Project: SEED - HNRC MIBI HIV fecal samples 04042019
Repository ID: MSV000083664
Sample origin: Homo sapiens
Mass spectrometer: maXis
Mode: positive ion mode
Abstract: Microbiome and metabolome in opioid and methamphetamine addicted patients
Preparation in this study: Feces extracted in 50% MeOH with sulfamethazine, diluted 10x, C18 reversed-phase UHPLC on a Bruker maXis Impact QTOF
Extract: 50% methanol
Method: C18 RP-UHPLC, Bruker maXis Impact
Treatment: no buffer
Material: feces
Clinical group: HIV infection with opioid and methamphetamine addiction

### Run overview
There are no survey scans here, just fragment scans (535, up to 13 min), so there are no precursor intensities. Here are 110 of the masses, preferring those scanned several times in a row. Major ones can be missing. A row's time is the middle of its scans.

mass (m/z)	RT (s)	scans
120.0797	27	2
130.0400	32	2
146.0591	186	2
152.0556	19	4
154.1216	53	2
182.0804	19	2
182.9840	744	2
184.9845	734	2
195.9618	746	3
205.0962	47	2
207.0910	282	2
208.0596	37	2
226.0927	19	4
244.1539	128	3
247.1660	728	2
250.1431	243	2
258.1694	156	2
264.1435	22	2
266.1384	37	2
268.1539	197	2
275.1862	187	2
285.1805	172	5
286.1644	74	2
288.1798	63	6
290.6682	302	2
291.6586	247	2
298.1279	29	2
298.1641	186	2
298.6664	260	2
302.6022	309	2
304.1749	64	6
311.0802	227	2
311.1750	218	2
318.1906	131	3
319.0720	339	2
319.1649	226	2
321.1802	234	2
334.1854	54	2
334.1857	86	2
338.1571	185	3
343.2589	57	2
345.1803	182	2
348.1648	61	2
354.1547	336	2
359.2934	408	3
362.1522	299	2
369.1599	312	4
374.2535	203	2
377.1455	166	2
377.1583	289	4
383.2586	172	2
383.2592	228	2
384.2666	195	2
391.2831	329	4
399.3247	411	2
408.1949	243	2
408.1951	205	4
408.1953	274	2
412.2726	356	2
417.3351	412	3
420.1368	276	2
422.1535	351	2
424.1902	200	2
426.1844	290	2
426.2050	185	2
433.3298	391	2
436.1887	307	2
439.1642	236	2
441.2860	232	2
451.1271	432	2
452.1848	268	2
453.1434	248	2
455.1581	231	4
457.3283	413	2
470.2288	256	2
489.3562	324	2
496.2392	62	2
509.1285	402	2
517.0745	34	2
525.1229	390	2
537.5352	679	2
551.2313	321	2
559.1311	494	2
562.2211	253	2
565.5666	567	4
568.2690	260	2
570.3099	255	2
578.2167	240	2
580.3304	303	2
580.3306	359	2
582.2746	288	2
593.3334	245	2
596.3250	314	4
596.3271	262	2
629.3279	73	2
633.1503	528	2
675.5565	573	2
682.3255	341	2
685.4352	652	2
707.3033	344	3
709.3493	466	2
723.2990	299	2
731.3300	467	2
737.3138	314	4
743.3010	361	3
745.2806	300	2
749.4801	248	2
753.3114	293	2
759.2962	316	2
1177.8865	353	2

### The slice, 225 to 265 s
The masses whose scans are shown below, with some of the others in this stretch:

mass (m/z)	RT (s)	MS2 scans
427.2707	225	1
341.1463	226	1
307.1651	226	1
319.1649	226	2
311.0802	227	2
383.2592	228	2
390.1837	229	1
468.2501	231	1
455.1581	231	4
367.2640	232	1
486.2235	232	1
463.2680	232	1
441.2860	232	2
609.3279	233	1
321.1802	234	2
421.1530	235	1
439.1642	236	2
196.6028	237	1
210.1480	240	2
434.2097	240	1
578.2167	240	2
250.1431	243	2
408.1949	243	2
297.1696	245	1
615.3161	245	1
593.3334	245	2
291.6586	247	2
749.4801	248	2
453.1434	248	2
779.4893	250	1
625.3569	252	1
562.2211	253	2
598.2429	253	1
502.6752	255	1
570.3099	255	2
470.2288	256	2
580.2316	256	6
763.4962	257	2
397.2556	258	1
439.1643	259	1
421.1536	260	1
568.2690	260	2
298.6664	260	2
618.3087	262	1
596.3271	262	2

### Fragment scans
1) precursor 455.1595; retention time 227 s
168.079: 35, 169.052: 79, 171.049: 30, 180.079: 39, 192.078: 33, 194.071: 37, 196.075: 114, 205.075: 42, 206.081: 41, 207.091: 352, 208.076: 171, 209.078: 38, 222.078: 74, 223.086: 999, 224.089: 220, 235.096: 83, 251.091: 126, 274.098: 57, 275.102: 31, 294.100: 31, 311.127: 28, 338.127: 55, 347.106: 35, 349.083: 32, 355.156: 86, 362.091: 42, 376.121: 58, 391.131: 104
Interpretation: Tentative composition C22H24ClN6O3+. Confidence 0.64.
Peak formulas, by exact mass: 169.052 C8H10ClN2+; 196.075 C13H10NO+; 206.081 C11H12NO3+; 222.078 C11H13ClN3+; 235.096 C14H11N4+; 274.098 C16H17ClNO+ loss of C6H7N5O2

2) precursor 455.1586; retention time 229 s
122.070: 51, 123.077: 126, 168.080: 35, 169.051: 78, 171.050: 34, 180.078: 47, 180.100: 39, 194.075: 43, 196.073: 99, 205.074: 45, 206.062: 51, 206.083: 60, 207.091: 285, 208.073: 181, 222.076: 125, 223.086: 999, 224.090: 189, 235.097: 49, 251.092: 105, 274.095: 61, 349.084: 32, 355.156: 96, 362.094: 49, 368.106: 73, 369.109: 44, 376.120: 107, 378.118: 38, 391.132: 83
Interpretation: Tentative composition C22H24ClN6O3+. Confidence 0.69.
Peak formulas, by exact mass: 122.070 C6H8N3+; 123.077 C6H9N3+•; 169.051 C8H10ClN2+; 180.078 C7H15ClNO2+; 196.073 C13H10NO+; 205.074 C14H9N2+; 208.073 C14H10NO+; 222.076 C12H8N5+; 369.109 C19H18ClN4O2+ loss of C3H6N2O

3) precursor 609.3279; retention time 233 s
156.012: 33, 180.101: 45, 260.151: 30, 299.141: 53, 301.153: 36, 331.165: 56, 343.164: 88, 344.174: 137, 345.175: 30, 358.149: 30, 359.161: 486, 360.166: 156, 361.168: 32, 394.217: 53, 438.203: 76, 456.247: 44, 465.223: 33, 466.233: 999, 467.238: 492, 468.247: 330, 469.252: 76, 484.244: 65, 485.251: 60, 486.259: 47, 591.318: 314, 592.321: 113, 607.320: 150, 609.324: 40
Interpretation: Ion C33H45N4O7+, likely [M+H]+ of C33H44N4O7; structure open. Confidence 0.96. Class: Tetrapyrroles and derivatives.
Peak formulas, by exact mass: 180.101 C10H14NO2+; 299.141 C22H19O+; 343.164 C19H23N2O4+; 344.174 C22H22N3O+; 359.161 C24H23O3+; 466.233 C31H32NO3+; 484.244 C31H34NO4+; 485.251 C28H37O7+ loss of C5H8N4

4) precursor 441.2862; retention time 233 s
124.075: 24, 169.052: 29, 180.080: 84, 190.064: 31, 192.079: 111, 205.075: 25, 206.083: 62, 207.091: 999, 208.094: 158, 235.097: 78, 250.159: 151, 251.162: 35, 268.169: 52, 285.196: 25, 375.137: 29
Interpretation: Ion C25H37N4O3+, likely [M+H]+ of C25H36N4O3; structure open. Confidence 0.82. Class: Carboxylic acids and derivatives. This scan alone may not settle the call.
Chance of each structure for C25H36N4O3 [M+H]+: CNC(=O)NC(C(=O)NC(Cc1ccccc1)CC(O)C(N)Cc1ccccc1)C(C)C (in silico) 0.14; not listed 0.86
Peak formulas, by exact mass: 180.080 C13H10N+; 192.079 C14H10N+; 207.091 C14H11N2+; 235.097 C14H11N4+; 250.159 C18H20N+ loss of C7H17N3O3; 268.169 C18H22NO+ loss of C7H15N3O2

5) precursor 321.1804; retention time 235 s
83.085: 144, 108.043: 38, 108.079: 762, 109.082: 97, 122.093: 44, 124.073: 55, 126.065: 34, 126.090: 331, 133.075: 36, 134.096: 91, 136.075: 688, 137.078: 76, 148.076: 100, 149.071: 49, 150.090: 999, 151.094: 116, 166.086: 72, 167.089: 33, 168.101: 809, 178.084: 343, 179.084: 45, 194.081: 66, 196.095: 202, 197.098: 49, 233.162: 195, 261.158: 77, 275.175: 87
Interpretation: Tentative composition C17H25N2O4+. This ion alone may not settle the call. Confidence 0.63.
Peak formulas, by exact mass: 83.085 C6H11+; 108.079 C7H10N+; 126.090 C7H12NO+ loss of C10H13NO3; 134.096 C9H12N+ loss of C8H13NO4; 136.075 C8H10NO+ loss of C9H15NO3; 149.071 C8H9N2O+ loss of C9H16O3; 150.090 C9H12NO+ loss of C8H13NO3; 166.086 C9H12NO2+ loss of C8H13NO2; 168.101 C9H14NO2+ loss of C8H11NO2; 178.084 C10H12NO2+ loss of C7H13NO2; 196.095 C10H14NO3+ loss of C7H11NO; 233.162 C14H21N2O+ loss of C3H4O3; 261.158 C15H21N2O2+ loss of C2H4O2; 275.175 C16H23N2O2+ loss of CH2O2

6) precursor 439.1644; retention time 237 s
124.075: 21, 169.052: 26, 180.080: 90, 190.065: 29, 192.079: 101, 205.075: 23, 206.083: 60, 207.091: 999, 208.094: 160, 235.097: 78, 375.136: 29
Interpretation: [M+H]+ of C22H23ClN6O2; a weak lead is CC(O)CCc1nc(Cl)c(CO)n1Cc1ccc(-c2ccccc2-c2nn[nH]n2)cc1 or something close to it. Confidence 0.52.
Chance of each structure for C22H23ClN6O2 [M+H]+: CC(O)CCc1nc(Cl)c(CO)n1Cc1ccc(-c2ccccc2-c2nn[nH]n2)cc1 0.41; CCCC(O)c1nc(Cl)c(CO)n1Cc1ccc(-c2ccccc2-c2nn[nH]n2)cc1 0.06; not listed 0.53
Peak formulas, by exact mass: 180.080 C13H10N+; 192.079 C14H10N+

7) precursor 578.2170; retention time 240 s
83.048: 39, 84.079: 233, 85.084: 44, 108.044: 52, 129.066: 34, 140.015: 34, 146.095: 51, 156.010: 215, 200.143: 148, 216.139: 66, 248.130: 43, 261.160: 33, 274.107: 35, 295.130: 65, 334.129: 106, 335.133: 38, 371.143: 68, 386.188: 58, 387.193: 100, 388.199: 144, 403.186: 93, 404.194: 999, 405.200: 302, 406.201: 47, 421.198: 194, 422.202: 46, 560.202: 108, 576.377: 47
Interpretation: Mass differences fit H2O to 560.202. Fragments with one fitting formula: 146.095 C10H12N+, 108.044 C6H6NO+, 84.079 C5H10N+. Often a marker: 84.079 (lysine or pipecolate immonium); isomers are possible.

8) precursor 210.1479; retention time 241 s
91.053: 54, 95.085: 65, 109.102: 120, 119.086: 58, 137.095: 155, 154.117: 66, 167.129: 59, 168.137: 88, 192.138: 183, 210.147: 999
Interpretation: Ion C12H20NO2+, likely [M+H]+ of C12H19NO2; structure open.

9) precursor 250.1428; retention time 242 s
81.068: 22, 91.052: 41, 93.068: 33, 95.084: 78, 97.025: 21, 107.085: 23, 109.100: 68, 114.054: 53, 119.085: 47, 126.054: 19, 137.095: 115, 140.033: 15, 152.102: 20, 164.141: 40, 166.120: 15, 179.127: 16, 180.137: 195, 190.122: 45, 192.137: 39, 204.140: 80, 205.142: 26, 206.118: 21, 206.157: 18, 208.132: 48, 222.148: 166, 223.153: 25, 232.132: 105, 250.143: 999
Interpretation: The ion is C14H20NO3+. Confidence 0.99.
Peak formulas, by exact mass: 95.084 C7H11+ loss of C7H9NO3; 107.085 C8H11+ loss of C6H9NO3; 109.100 C8H13+ loss of C6H7NO3; 114.054 C5H8NO2+ loss of C9H12O; 119.085 C9H11+ loss of C5H9NO3; 126.054 C6H8NO2+ loss of C8H12O; 137.095 C9H13O+ loss of C5H7NO2; 140.033 C6H6NO3+ loss of C8H14; 166.120 C10H16NO+ loss of C4H4O2; 180.137 C11H18NO+ loss of C3H2O2; 190.122 C12H16NO+ loss of C2H4O2; 192.137 C12H18NO+ loss of C2H2O2; 208.132 C12H18NO2+ loss of C2H2O; 222.148 C13H20NO2+ loss of CO; 232.132 C14H18NO2+ loss of H2O; 250.143 precursor

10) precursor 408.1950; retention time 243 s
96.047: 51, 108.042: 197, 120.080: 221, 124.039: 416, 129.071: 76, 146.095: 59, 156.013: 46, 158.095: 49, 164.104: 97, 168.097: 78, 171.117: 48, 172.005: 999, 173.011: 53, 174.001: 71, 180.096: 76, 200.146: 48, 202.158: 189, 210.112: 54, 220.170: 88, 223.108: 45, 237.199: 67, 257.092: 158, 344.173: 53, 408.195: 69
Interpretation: [M+H]+ of C20H29N3O4S; a weak lead is CC(C)CN(CC(O)C(N)Cc1ccccc1)S(=O)(=O)c1ccc(N)c(O)c1 or something close to it. Confidence 0.51. Class: Benzene and substituted derivatives.
Chance of each structure for C20H29N3O4S [M+H]+: CC(C)CN(CC(O)C(N)Cc1ccccc1)S(=O)(=O)c1ccc(N)c(O)c1 0.35; CC(C)CN(CC(O)C(N)Cc1ccccc1)S(=O)(=O)c1ccc(O)c(N)c1 0.11; CC(C)CN(CC(O)C(N)Cc1ccccc1)S(=O)(=O)c1ccc(NO)cc1 0.04; not listed 0.50
Peak formulas, by exact mass: 120.080 C8H10N+; 124.039 C6H6NO2+; 146.095 C10H12N+; 158.095 C11H12N+; 168.097 C4H14N3O4+; 172.005 C6H6NO3S+; 180.096 C5H14N3O4+; 200.146 C11H22NS+; 202.158 C14H20N+; 210.112 C11H16NO3+ loss of C9H14N2OS; 223.108 C8H19N2O3S+ loss of C12H11NO; 257.092 C14H13N2O3+; 408.195 precursor

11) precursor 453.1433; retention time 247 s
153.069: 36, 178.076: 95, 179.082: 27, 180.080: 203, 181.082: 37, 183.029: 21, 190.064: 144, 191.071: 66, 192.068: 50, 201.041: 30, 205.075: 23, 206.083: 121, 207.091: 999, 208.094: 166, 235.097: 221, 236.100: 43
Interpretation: The ion is C22H22ClN6O3+. Confidence 0.93.
Peak formulas, by exact mass: 180.080 C13H10N+; 190.064 C14H8N+

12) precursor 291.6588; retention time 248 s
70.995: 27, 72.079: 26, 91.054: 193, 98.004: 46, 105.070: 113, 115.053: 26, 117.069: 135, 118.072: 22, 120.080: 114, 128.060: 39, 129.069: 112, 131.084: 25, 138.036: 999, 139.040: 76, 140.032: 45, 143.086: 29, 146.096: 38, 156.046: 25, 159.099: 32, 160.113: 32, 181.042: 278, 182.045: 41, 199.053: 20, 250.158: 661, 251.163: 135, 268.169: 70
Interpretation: Fragments with one fitting formula: 91.054 C7H7+. Often a marker: 91.054 (benzyl or tropylium); isomers are possible.

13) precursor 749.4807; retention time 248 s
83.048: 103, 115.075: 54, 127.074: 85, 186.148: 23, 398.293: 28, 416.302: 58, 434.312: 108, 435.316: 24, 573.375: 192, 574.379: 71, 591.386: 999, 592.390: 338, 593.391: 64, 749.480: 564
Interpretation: Tentative formulas, best first: C41H70N2O8P+, score 0.09.

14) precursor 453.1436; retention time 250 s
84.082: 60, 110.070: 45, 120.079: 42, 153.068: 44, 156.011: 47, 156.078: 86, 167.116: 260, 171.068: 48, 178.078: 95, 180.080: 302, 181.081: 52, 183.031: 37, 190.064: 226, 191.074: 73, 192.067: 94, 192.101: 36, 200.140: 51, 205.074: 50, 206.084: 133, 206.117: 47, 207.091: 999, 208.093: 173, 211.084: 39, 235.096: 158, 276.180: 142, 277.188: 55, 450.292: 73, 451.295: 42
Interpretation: Ion C22H22ClN6O3+, likely [M+H]+ of C22H21ClN6O3; structure open. This scan alone may not settle the call. Confidence 0.86.
Peak formulas, by exact mass: 110.070 C5H8N3+; 120.079 C8H10N+; 153.068 C6H14ClO2+; 167.116 C9H15N2O+; 171.068 C8H12ClN2+; 180.080 C13H10N+; 190.064 C14H8N+; 205.074 C14H9N2+; 206.084 C13H15Cl+•; 206.117 C12H16NO2+

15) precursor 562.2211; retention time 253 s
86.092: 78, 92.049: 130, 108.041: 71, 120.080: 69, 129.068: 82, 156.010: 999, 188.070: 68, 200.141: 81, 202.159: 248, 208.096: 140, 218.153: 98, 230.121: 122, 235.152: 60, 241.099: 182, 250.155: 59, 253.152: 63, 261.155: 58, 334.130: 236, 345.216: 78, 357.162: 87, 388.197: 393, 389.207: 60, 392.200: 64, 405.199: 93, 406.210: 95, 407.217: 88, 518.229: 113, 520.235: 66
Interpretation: Mass differences fit CO2 to 518.229. Fragments with one fitting formula: 129.068 C10H9+, 120.080 C8H10N+, 92.049 C6H6N+.

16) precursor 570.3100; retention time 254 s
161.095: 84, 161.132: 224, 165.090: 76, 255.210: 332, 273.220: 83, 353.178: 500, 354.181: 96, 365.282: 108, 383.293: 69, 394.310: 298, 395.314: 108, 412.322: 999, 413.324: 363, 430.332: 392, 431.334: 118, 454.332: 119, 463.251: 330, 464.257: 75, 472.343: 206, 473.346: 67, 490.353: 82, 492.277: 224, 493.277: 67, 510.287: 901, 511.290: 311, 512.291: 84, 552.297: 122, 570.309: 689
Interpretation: Ion C29H48NO8S+, likely [M+H]+ of C29H47NO8S; structure open. Confidence 0.90. Class: Steroids and steroid derivatives.
Peak formulas, by exact mass: 161.095 C11H13O+; 161.132 C12H17+; 165.090 C10H13O2+; 255.210 C19H27+; 273.220 C19H29O+; 353.178 C19H29O4S+; 454.332 C26H48NO3S+ loss of C3O5; 463.251 C25H37NO7+•; 492.277 C27H42NO5S+ loss of C2H6O3; 510.287 C27H44NO6S+ loss of C2H4O2; 552.297 C29H46NO7S+ loss of H2O; 570.309 precursor

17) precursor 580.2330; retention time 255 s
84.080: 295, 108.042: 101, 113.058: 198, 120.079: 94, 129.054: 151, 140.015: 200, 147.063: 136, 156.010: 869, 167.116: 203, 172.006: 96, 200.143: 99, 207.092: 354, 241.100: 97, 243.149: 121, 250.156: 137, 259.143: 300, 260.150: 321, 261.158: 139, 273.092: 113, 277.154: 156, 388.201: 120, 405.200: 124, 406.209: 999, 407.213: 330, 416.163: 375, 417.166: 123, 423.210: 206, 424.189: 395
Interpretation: Tentative composition C27H38N3O9S+. Confidence 0.55.
Chance of each structure for C27H37N3O9S [M+H]+: CC(C)(O)CN(CC(O)C(Cc1ccccc1)NC(=O)OC1COC2OCC(O)C12)S(=O)(=O)c1ccc(N)cc1 (in silico) 0.15; not listed 0.85
Peak formulas, by exact mass: 84.080 C5H10N+; 108.042 C6H6NO+; 113.058 C6H9O2+; 129.054 C6H9O3+; 140.015 C6H6NOS+; 147.063 C6H11O4+; 156.010 C6H6NO2S+; 167.116 C9H15N2O+; 172.006 C6H6NO3S+; 200.143 C14H18N+; 243.149 C12H23N2OS+; 259.143 C15H19N2O2+; 260.150 C15H20N2O2+•; 261.158 C15H21N2O2+; 277.154 C15H21N2O3+; 406.209 C24H28N3O3+

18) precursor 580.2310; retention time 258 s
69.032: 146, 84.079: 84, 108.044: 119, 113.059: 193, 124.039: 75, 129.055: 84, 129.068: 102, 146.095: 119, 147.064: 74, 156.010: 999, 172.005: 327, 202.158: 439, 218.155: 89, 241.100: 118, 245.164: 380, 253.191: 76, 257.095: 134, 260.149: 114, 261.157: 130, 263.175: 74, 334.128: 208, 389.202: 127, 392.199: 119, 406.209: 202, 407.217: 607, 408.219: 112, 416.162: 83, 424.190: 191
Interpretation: Tentative composition C27H38N3O9S+. Confidence 0.58.
Peak formulas, by exact mass: 69.032 C4H5O+; 84.079 C5H10N+; 108.044 C6H6NO+; 113.059 C6H9O2+; 124.039 C6H6NO2+; 129.068 C10H9+; 146.095 C10H12N+; 147.064 C6H11O4+; 156.010 C6H6NO2S+; 172.005 C6H6NO3S+; 202.158 C14H20N+; 218.155 C11H24NOS+; 245.164 C15H21N2O+; 253.191 C14H25N2O2+; 260.149 C12H22NO5+; 261.157 C15H21N2O2+; 263.175 C15H23N2O2+; 406.209 C24H28N3O3+; 424.190 C25H30NO3S+ loss of C2H8N2O6

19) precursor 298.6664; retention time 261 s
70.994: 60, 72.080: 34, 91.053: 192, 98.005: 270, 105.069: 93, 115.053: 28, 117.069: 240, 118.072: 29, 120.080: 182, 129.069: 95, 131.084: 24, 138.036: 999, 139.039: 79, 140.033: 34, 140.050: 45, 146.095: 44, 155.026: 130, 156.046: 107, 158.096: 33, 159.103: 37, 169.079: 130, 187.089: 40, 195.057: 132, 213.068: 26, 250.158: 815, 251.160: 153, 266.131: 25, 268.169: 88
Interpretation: Fragments with one fitting formula: 91.053 C7H7+. Often a marker: 91.053 (benzyl or tropylium); isomers are possible.

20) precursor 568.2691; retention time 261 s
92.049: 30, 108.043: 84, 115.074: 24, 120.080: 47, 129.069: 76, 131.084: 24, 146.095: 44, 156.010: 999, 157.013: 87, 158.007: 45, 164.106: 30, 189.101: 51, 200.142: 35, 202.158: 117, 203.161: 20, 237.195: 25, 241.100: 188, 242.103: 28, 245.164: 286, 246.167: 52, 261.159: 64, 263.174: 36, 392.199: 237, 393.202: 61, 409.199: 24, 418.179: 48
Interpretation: Ion C27H42N3O8S+, likely [M+H]+ of C27H41N3O8S; structure open. Confidence 0.70. Class: Benzene and substituted derivatives.
Peak formulas, by exact mass: 108.043 C6H6NO+; 120.080 C8H10N+; 129.069 C10H9+; 146.095 C10H12N+; 156.010 C6H6NO2S+; 158.007 C5H4NO5+; 189.101 C11H13N2O+; 202.158 C14H20N+; 245.164 C15H21N2O+; 418.179 C26H28NO2S+

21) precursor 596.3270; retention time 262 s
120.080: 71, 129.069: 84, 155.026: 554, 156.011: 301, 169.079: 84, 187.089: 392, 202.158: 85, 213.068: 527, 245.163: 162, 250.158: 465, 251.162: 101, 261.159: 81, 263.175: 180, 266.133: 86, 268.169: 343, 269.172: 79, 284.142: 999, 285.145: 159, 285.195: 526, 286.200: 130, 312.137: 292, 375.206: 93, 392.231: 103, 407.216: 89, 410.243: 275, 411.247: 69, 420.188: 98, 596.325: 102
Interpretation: Ion C32H46N5O4S+, likely [M+H]+ of C32H45N5O4S; structure open. Confidence 0.95. Class: Carboxylic acids and derivatives.
Chance of each structure for C32H45N5O4S [M+H]+: CC(C)C(NC(=O)N(C)Cc1csc(C(C)(C)O)n1)C(=O)NC(Cc1ccccc1)CC(O)C(N)Cc1ccccc1 0.55; CC(C)C1=NC(CN(C)C(=O)NC(C(=O)NC(Cc2ccccc2)CC(O)C(N)Cc2ccccc2)C(C)C)=CS1=O 0.04; CC(C)c1scc(CN(C)C(=O)NC(C(=O)NC(Cc2ccccc2)CC(O)C(N)Cc2ccccc2)C(C)C)[n+]1[O-] 0.03; not listed 0.38
Peak formulas, by exact mass: 120.080 C8H10N+; 129.069 C10H9+; 155.026 C6H7N2OS+; 156.011 C6H6NO2S+; 169.079 C8H13N2S+; 187.089 C8H15N2OS+; 202.158 C14H20N+; 245.163 C15H21N2O+; 250.158 C18H20N+; 261.159 C15H21N2O2+; 263.175 C15H23N2O2+; 285.195 C18H25N2O+; 407.216 C26H31O4+ loss of C6H15N5S; 420.188 C24H26N3O4+ loss of C8H20N2S; 596.325 precursor

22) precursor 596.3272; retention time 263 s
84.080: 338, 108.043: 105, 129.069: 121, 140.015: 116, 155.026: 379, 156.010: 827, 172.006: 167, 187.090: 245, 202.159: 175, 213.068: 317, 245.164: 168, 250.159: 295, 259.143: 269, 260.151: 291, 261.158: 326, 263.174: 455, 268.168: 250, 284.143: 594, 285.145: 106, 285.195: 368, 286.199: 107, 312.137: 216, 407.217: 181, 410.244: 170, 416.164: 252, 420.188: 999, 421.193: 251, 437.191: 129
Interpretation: Tentatively CC(C)C(NC(=O)N(C)Cc1csc(C(C)(C)O)n1)C(=O)NC(Cc1ccccc1)CC(O)C(N)Cc1ccccc1 (C32H45N5O4S, [M+H]+). This scan alone may not settle the call. Confidence 0.51.
Chance of each structure for C32H45N5O4S [M+H]+: CC(C)C(NC(=O)N(C)Cc1csc(C(C)(C)O)n1)C(=O)NC(Cc1ccccc1)CC(O)C(N)Cc1ccccc1 0.51; CC(C)C1=NC(CN(C)C(=O)NC(C(=O)NC(Cc2ccccc2)CC(O)C(N)Cc2ccccc2)C(C)C)=CS1=O 0.03; CC(C)c1scc(CN(C)C(=O)NC(C(=O)NC(Cc2ccccc2)CC(O)C(N)Cc2ccccc2)C(C)C)[n+]1[O-] 0.03; not listed 0.43
Peak formulas, by exact mass: 84.080 C5H10N+; 108.043 C6H6NO+; 129.069 C10H9+; 140.015 C6H6NOS+; 155.026 C6H7N2OS+; 156.010 C6H6NO2S+; 172.006 C6H6NO3S+; 187.090 C8H15N2OS+; 202.159 C14H20N+; 245.164 C15H21N2O+; 250.159 C18H20N+; 259.143 C15H19N2O2+; 260.151 C10H22N5OS+; 261.158 C15H21N2O2+; 263.174 C15H23N2O2+; 285.195 C18H25N2O+; 407.217 C26H31O4+ loss of C6H15N5S; 420.188 C24H26N3O4+ loss of C8H20N2S

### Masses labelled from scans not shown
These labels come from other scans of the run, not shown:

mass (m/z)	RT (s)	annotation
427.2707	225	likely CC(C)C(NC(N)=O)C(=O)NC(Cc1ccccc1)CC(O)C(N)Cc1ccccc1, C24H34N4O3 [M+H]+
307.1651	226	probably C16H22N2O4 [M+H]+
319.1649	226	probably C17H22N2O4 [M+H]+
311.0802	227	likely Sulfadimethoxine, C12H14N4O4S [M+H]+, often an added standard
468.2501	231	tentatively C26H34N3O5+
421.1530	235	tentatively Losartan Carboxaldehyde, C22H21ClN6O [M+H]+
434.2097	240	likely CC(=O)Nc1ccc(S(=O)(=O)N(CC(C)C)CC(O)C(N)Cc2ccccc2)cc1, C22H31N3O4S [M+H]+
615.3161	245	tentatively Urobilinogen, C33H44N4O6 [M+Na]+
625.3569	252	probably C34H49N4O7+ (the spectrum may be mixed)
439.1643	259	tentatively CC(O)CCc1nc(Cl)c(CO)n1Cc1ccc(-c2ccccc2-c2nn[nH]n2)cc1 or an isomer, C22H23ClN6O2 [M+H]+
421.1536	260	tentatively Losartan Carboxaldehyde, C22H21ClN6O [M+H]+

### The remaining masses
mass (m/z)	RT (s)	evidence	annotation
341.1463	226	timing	probably [M+Na]+ of the molecule that gives 319.1649 (C17H22N2O4)
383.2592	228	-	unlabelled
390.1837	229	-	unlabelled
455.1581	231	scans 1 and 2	tentatively C22H24ClN6O3+
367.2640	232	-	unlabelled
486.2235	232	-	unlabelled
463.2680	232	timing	probably [M+Na]+ of the molecule that gives 441.2860 (C25H36N4O3)
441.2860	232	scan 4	probably C25H36N4O3 [M+H]+
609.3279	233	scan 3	probably C33H44N4O7 [M+H]+
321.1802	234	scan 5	tentatively C17H25N2O4+
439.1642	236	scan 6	tentatively CC(O)CCc1nc(Cl)c(CO)n1Cc1ccc(-c2ccccc2-c2nn[nH]n2)cc1 or an isomer, C22H23ClN6O2 [M+H]+
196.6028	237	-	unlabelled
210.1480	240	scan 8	probably C12H19NO2 [M+H]+
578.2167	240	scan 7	unlabelled
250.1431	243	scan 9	C14H20NO3+
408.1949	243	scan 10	tentatively CC(C)CN(CC(O)C(N)Cc1ccccc1)S(=O)(=O)c1ccc(N)c(O)c1 or an isomer, C20H29N3O4S [M+H]+
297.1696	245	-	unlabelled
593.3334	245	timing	probably [M+H]+ of the molecule that gives 615.3161 (tentatively Urobilinogen)
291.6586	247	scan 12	unlabelled
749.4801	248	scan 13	unlabelled
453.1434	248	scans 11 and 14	probably C22H21ClN6O3 [M+H]+
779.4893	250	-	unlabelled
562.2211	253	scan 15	unlabelled
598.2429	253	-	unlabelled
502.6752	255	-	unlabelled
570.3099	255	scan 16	probably C29H47NO8S [M+H]+
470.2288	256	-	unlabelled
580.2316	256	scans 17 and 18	tentatively C27H38N3O9S+
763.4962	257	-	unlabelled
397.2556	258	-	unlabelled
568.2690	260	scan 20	probably C27H41N3O8S [M+H]+
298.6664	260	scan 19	unlabelled
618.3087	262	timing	probably [M+Na]+ of the molecule that gives 596.3271 (C32H45N5O4S)
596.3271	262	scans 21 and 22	tentatively CC(C)C(NC(=O)N(C)Cc1csc(C(C)(C)O)n1)C(=O)NC(Cc1ccccc1)CC(O)C(N)Cc1ccccc1, C32H45N5O4S [M+H]+

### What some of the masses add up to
- At 226 s, 2 masses probably come from one molecule, C17H22N2O4: 319.1649 [M+H]+ and 341.1463 [M+Na]+.
- At 232 s, 2 masses probably come from one molecule, C25H36N4O3: 441.2860 [M+H]+ and 463.2680 [M+Na]+.
- At 245 s, 2 masses probably come from one molecule, tentatively Urobilinogen (C33H44N4O6): 615.3161 [M+Na]+ and 593.3334 [M+H]+.
- At 262 s, 2 masses probably come from one molecule, tentatively CC(C)C(NC(=O)N(C)Cc1csc(C(C)(C)O)n1)C(=O)NC(Cc1ccccc1)CC(O)C(N)Cc1ccccc1 (C32H45N5O4S): 596.3271 [M+H]+ and 618.3087 [M+Na]+.